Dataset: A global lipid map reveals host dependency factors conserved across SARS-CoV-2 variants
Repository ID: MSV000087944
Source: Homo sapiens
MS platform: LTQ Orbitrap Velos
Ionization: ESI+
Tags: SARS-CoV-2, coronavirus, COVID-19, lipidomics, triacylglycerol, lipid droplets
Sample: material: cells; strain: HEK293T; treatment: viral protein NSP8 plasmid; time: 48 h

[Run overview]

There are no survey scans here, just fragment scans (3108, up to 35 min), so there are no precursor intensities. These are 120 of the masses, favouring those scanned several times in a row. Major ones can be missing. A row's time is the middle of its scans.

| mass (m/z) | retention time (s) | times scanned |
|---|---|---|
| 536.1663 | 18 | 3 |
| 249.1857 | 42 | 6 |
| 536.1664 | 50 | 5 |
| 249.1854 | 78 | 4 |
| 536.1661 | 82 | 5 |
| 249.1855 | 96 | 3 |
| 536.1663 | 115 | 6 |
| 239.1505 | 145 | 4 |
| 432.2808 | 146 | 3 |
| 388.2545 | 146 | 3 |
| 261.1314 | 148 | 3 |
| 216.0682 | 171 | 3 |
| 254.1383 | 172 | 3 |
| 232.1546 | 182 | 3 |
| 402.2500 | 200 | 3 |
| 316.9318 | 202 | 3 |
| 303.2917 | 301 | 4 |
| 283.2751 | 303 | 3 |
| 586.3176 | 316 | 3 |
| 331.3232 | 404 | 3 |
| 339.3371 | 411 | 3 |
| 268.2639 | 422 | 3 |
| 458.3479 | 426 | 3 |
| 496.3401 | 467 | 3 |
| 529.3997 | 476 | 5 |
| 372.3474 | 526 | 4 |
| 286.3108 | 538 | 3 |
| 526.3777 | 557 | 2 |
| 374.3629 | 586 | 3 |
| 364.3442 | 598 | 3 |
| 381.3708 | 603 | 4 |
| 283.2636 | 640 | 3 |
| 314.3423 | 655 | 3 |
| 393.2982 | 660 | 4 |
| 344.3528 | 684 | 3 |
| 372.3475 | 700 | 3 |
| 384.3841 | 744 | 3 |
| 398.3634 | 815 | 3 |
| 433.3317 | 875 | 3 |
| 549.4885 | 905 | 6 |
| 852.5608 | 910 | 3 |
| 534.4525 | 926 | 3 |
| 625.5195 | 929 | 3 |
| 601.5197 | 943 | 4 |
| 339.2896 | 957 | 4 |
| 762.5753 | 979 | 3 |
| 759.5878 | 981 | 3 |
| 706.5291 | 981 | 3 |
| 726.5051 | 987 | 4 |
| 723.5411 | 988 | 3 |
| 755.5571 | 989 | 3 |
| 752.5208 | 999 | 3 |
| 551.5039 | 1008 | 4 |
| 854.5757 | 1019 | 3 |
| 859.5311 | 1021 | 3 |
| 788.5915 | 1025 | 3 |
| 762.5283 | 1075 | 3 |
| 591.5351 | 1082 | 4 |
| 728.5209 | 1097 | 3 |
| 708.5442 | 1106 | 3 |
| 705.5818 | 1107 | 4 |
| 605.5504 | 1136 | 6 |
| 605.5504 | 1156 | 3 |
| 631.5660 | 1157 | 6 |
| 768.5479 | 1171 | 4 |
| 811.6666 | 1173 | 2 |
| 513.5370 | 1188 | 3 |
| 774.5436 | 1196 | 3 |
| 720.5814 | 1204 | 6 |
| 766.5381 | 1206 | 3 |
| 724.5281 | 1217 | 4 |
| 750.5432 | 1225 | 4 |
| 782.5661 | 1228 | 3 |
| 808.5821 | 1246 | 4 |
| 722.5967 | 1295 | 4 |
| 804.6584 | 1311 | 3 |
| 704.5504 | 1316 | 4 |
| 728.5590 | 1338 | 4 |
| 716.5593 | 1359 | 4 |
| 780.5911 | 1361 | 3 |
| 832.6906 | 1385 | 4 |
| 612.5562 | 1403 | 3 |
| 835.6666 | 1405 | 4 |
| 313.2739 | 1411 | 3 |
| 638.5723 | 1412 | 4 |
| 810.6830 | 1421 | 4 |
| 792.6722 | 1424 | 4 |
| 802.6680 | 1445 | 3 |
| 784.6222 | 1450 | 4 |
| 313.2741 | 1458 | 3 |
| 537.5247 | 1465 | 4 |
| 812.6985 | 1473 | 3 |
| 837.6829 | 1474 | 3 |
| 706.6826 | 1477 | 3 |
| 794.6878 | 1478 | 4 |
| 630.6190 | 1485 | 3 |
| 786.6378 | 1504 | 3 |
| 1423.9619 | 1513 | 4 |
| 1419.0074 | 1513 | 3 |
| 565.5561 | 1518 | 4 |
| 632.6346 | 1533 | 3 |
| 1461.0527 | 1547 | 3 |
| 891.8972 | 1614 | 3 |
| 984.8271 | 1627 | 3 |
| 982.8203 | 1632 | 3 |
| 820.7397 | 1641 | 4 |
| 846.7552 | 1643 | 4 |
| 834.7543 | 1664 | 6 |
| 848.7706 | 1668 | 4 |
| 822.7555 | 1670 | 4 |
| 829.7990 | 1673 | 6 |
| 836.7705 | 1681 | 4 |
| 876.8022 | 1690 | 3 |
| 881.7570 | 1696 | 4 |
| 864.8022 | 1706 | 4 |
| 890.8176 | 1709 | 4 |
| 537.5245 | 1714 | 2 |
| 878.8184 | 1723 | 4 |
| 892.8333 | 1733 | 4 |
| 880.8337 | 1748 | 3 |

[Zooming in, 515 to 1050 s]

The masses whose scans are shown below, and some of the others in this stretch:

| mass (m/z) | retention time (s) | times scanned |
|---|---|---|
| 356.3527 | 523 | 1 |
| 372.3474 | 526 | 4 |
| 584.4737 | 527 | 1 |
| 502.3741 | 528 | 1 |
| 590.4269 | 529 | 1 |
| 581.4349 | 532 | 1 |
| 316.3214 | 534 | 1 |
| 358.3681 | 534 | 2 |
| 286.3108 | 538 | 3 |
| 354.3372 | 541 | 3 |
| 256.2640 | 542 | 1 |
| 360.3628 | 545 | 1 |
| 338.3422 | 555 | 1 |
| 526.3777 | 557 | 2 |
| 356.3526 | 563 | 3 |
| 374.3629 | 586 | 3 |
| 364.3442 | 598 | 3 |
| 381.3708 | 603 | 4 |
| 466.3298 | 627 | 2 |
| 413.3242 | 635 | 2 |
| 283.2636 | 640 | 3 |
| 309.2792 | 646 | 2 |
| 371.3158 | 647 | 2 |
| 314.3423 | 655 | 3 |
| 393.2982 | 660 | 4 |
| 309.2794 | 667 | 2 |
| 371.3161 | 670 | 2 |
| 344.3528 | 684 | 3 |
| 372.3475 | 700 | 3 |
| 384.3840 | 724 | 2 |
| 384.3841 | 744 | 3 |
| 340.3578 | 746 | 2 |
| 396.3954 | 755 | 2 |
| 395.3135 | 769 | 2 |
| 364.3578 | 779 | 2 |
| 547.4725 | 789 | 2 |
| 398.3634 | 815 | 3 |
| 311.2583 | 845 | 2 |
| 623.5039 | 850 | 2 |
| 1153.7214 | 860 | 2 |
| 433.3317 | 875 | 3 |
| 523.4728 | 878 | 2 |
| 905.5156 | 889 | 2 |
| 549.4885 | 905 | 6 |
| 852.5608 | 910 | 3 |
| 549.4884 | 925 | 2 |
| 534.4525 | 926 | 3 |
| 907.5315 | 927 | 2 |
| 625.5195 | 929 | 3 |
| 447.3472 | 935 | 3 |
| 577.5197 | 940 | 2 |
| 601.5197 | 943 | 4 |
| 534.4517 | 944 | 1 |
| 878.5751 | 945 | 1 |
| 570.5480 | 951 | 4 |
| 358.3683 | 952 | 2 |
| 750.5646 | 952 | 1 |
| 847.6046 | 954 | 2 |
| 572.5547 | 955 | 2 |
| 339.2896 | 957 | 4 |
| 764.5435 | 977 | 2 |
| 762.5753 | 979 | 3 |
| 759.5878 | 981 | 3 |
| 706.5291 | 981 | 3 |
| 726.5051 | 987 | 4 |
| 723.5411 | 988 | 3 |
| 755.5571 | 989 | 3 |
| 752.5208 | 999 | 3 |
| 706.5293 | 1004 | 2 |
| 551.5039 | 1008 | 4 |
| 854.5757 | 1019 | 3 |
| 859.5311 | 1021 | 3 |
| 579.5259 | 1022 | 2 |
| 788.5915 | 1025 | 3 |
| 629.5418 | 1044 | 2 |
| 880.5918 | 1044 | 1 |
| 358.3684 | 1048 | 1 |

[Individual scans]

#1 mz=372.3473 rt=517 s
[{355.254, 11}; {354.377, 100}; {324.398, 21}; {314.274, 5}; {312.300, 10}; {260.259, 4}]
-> Best ion formula, uncertain: C22H46NO3+. Much of the strong signal is not assigned to this ion.

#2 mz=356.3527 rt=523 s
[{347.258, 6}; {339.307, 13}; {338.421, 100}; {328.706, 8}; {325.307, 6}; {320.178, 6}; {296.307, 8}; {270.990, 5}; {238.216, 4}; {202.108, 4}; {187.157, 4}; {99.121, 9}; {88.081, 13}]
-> Best ion formula, uncertain: C22H46NO2+. Much of the strong signal is not assigned to this ion.

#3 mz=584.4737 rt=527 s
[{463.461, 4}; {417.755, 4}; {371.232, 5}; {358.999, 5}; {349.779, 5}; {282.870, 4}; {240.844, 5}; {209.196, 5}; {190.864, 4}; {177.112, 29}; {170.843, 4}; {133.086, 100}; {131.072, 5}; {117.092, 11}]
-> [M+NH4]+ of C30H62O9; a weak lead is CCCCCCCCCCCCCCOCCOCCOCCOCCOCCOCCOCCOCCO or something close to it. Class: Organooxygen compounds. This scan alone may not settle the call.

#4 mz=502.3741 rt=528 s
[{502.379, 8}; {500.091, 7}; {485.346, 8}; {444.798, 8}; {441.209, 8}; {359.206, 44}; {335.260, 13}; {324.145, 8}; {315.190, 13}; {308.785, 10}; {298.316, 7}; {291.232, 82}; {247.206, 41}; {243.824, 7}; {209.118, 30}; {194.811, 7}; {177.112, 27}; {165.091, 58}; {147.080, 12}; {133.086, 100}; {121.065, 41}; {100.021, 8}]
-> [M+NH4]+ of C27H48O7; a weak lead is CCCCCCCCCc1ccc(OCCOCCOCCOCCOCCOCCO)cc1 or something close to it. Class: Benzene and substituted derivatives.
Ranked candidates for C27H48O7 [M+NH4]+:
  CCCCCCCCCc1ccc(OCCOCCOCCOCCOCCOCCO)cc1: 0.37
  CCCCCCC(C)(C)c1ccc(OCCOCCOCCOCCOCCOCCO)cc1: 0.29
  CCC(C)CCC(CC)c1ccc(OCCOCCOCCOCCOCCOCCO)cc1: 0.04
  other: 0.30

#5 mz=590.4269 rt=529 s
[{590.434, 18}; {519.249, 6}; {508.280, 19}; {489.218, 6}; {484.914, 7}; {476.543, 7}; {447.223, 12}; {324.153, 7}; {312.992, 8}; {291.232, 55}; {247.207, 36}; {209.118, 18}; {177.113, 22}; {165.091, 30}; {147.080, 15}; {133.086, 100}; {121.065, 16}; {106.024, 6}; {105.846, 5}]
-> [M+NH4]+ of C31H56O9; a weak lead is CCCCCCCCCc1ccc(OCCOCCOCCOCCOCCOCCOCCOCCO)cc1 or something close to it.
Ranked candidates for C31H56O9 [M+NH4]+:
  CCCCCCCCCc1ccc(OCCOCCOCCOCCOCCOCCOCCOCCO)cc1: 0.33
  CCC(C)CCC(CC)c1ccc(OCCOCCOCCOCCOCCOCCOCCOCCO)cc1: 0.04
  CCCCCCC(C)(C)c1ccc(OCCOCCOCCOCCOCCOCCOCCOCCO)cc1: 0.04
  CCCCC(CCCC)c1ccc(OCCOCCOCCOCCOCCOCCOCCOCCO)cc1: 0.03
  other: 0.56

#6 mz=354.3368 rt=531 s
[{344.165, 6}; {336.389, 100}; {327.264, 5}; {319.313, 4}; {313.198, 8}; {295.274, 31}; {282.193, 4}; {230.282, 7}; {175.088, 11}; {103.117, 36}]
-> Best ion formula, uncertain: C22H44NO2+. This scan alone may not settle the call. Much of the strong signal is not assigned to this ion.

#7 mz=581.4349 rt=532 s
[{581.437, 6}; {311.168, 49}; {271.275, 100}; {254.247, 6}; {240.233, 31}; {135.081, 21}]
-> Fragments with one fitting formula: 135.081 C9H11O+. Tentative formulas, best first: C33H61N2O4S+ 0.12.

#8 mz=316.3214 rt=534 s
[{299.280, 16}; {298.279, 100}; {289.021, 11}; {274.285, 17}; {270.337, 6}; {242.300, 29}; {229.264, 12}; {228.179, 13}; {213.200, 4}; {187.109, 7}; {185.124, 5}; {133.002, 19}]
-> Best ion formula, uncertain: C19H42NO2+. Much of the strong signal is not assigned to this ion.

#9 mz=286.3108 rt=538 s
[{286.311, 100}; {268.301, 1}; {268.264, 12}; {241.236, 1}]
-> Best ion formula, uncertain: C18H40NO+. This scan alone may not settle the call.

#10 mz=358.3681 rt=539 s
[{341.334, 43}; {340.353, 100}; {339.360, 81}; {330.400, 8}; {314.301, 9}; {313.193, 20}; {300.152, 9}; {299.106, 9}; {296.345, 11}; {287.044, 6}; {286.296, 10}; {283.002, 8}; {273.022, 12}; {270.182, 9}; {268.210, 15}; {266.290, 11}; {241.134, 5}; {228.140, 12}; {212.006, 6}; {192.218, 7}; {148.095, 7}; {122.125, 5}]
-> Best ion formula, uncertain: C22H48NO2+.

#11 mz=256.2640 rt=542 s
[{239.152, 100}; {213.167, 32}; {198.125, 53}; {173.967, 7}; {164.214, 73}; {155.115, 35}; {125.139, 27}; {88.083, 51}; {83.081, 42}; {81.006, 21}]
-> Best ion formula, uncertain: C16H34NO+. This scan alone may not settle the call. Much of the strong signal is not assigned to this ion.

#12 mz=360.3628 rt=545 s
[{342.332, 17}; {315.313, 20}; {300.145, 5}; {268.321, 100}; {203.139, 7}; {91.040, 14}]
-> Composition C25H46N+; not identified further. This scan alone may not settle the call. Much of the strong signal is not assigned to this ion.

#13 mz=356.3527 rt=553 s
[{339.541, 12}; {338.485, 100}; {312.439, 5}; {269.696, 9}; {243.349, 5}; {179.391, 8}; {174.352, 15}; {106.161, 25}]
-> Best ion formula, uncertain: C22H46NO2+. This scan alone may not settle the call. Much of the strong signal is not assigned to this ion.

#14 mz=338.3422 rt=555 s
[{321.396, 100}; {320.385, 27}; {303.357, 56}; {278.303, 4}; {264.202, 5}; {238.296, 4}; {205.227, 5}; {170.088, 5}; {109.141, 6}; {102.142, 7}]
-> Best ion formula, uncertain: C22H44NO+. This scan alone may not settle the call. Much of the strong signal is not assigned to this ion.

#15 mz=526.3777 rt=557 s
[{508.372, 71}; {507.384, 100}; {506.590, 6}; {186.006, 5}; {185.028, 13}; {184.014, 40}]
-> Composition C26H55NO7P+; not identified further. The selected precursor is its M+2 isotope peak.

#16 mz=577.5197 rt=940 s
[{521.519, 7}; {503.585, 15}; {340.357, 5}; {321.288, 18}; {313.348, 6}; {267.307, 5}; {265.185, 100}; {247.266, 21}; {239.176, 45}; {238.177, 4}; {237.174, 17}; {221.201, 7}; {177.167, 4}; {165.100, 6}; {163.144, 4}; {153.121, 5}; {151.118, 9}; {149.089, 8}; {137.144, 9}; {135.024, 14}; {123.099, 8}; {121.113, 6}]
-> Best ion formula, uncertain: C37H69O4+. This scan alone may not settle the call. Much of the strong signal is not assigned to this ion.

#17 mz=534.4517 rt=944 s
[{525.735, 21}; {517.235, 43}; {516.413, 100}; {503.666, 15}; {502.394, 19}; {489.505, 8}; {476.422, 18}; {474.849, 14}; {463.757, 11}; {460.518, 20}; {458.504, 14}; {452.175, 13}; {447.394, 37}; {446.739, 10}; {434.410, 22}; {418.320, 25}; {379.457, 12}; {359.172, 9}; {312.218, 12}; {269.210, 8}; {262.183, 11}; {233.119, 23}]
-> Best ion formula, uncertain: C33H60NO4+. Much of the strong signal is not assigned to this ion.

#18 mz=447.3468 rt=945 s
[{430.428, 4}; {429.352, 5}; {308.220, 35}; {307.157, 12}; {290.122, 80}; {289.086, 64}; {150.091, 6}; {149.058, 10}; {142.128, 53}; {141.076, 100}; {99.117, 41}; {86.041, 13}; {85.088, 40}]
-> Best ion formula, uncertain: C28H47O4+. This scan alone may not settle the call. Much of the strong signal is not assigned to this ion.

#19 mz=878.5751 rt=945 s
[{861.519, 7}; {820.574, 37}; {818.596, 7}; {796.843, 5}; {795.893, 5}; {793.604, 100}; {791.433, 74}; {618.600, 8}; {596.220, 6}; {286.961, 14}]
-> Best ion formula, uncertain: C45H85NO13P+.

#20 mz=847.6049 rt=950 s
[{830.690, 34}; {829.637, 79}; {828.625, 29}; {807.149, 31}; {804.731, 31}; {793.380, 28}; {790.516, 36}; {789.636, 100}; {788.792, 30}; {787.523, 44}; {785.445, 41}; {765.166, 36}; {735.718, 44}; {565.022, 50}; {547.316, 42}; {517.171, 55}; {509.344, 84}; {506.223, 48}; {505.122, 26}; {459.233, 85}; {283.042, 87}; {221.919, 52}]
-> Best ion formula, uncertain: C48H83N2O10+. Much of the strong signal is not assigned to this ion.

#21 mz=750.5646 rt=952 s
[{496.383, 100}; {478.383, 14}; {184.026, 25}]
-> Best ion formula, uncertain: C40H81NO9P+. This scan alone may not settle the call.

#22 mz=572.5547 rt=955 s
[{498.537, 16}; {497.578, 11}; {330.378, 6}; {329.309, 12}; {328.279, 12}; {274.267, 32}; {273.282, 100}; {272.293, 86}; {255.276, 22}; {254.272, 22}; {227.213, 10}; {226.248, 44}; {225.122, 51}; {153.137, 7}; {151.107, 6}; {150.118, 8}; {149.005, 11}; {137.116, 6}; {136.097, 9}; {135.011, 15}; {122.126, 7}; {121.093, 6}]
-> Fragments with one fitting formula: 151.107 C5H15N2O3+, 136.097 C5H14NO3+.

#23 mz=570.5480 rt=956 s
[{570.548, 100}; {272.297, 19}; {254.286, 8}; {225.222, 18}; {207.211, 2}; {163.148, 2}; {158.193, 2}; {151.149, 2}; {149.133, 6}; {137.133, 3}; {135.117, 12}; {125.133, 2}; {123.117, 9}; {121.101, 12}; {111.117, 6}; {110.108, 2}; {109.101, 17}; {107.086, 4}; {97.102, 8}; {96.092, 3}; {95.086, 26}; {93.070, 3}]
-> Fragments with one fitting formula: 135.117 C10H15+, 123.117 C9H15+, 121.101 C9H13+, 109.101 C8H13+, 95.086 C7H11+.

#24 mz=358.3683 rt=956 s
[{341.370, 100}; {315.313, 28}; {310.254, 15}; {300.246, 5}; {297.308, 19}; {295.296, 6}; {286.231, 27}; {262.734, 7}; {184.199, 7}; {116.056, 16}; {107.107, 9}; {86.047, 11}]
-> Composition C22H48NO2+; not identified further. Much of the strong signal is not assigned to this ion.

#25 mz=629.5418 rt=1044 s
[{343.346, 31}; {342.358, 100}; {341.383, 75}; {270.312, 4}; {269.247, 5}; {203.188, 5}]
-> Best ion formula, uncertain: C41H71O4+. The selected precursor is its M+2 isotope peak.

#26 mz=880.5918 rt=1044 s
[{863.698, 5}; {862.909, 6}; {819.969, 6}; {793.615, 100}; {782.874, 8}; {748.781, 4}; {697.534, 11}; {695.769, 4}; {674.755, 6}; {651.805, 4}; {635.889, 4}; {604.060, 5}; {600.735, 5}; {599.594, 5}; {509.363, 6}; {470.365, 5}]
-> Best ion formula, uncertain: C45H87NO13P+. This scan alone may not settle the call. Much of the strong signal is not assigned to this ion.

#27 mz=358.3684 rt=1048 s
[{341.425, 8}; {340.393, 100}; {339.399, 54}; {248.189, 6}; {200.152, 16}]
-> Best ion formula, uncertain: C22H48NO2+. Much of the strong signal is not assigned to this ion.

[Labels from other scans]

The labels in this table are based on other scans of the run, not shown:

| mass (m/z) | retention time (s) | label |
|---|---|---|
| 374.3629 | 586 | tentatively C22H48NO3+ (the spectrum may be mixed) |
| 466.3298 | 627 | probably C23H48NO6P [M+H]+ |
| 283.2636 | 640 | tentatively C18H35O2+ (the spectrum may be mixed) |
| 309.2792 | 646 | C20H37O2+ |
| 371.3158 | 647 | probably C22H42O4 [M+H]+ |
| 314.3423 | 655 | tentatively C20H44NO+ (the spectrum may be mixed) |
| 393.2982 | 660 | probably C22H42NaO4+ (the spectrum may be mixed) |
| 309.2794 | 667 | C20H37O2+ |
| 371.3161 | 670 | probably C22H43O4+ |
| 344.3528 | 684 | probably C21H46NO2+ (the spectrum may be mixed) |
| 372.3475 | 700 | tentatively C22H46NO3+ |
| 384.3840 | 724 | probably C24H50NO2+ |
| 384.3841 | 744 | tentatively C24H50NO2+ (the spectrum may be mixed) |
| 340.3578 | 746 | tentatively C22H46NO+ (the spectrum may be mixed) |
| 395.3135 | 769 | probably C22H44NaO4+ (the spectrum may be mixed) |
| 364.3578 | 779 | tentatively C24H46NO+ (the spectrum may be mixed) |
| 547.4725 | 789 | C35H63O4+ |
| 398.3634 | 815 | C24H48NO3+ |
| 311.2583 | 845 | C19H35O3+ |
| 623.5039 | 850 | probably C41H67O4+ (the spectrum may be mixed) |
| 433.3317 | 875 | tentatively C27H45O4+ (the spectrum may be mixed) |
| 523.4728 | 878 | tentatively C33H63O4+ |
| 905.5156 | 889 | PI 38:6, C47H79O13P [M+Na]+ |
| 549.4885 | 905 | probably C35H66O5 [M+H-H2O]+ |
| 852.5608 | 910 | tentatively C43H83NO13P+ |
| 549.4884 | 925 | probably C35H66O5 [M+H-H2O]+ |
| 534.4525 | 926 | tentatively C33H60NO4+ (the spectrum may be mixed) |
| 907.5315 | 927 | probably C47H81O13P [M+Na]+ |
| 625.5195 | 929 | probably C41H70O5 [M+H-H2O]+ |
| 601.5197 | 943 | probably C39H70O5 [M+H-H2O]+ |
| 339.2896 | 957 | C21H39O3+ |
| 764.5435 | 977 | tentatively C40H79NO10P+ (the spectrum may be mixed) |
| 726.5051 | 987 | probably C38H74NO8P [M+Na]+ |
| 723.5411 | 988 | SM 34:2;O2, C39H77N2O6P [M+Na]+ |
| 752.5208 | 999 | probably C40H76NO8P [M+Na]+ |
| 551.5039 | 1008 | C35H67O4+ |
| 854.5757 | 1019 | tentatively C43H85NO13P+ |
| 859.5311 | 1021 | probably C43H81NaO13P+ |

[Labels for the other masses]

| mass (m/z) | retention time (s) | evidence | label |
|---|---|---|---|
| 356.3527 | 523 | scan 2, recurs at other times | tentatively C22H46NO2+ (the spectrum may be mixed) (perhaps background, or a peak's tail) |
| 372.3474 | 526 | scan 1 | tentatively C22H46NO3+ (the spectrum may be mixed) |
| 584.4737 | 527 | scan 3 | tentatively CCCCCCCCCCCCCCOCCOCCOCCOCCOCCOCCOCCOCCO or an isomer, C30H62O9 [M+NH4]+, usually a lab contaminant |
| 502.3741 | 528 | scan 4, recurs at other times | tentatively CCCCCCCCCc1ccc(OCCOCCOCCOCCOCCOCCO)cc1 or an isomer, C27H48O7 [M+NH4]+, usually a lab contaminant (perhaps background, or a peak's tail) |
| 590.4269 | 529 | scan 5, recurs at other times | tentatively CCCCCCCCCc1ccc(OCCOCCOCCOCCOCCOCCOCCOCCO)cc1 or an isomer, C31H56O9 [M+NH4]+, usually a lab contaminant (perhaps background, or a peak's tail) |
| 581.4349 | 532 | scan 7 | unlabelled |
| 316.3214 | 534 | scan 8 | tentatively C19H42NO2+ (the spectrum may be mixed) |
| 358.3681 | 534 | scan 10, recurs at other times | tentatively C22H48NO2+ (perhaps background, or a peak's tail) |
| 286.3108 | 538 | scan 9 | tentatively C18H40NO+ |
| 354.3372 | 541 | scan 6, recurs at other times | tentatively C22H44NO2+ (the spectrum may be mixed) (perhaps background, or a peak's tail) |
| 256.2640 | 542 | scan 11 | tentatively C16H34NO+ (the spectrum may be mixed) |
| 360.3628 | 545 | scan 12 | probably C25H46N+ (the spectrum may be mixed) |
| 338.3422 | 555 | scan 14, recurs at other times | tentatively C22H44NO+ (the spectrum may be mixed) (perhaps background, or a peak's tail) |
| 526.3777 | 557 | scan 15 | perhaps an isotope peak of C26H55NO7P+ |
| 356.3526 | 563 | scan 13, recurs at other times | tentatively C22H46NO2+ (the spectrum may be mixed) (perhaps background, or a peak's tail) |
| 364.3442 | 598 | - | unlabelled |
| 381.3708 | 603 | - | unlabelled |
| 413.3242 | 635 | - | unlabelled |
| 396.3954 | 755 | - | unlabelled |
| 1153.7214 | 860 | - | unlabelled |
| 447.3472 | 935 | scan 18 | tentatively C28H47O4+ (the spectrum may be mixed) |
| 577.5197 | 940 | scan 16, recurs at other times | tentatively C37H69O4+ (the spectrum may be mixed) (perhaps background, or a peak's tail) |
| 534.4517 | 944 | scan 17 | tentatively C33H60NO4+ (the spectrum may be mixed) |
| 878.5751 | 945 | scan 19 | tentatively C45H85NO13P+ |
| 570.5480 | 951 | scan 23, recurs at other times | unlabelled (perhaps background, or a peak's tail) |
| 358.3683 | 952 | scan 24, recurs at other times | probably C22H48NO2+ (the spectrum may be mixed) (perhaps background, or a peak's tail) |
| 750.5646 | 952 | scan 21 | tentatively C40H81NO9P+ |
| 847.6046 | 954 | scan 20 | tentatively C48H83N2O10+ (the spectrum may be mixed) |
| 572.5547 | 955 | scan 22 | unlabelled |
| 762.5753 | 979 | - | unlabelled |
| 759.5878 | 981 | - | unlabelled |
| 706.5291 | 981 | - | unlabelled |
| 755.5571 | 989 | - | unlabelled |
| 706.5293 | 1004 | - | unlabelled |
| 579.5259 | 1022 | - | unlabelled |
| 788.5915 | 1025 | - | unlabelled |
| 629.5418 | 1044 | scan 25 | perhaps an isotope peak of C41H71O4+ |
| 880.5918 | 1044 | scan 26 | tentatively C45H87NO13P+ (the spectrum may be mixed) |
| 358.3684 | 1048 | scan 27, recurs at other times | tentatively C22H48NO2+ (the spectrum may be mixed) (perhaps background, or a peak's tail) |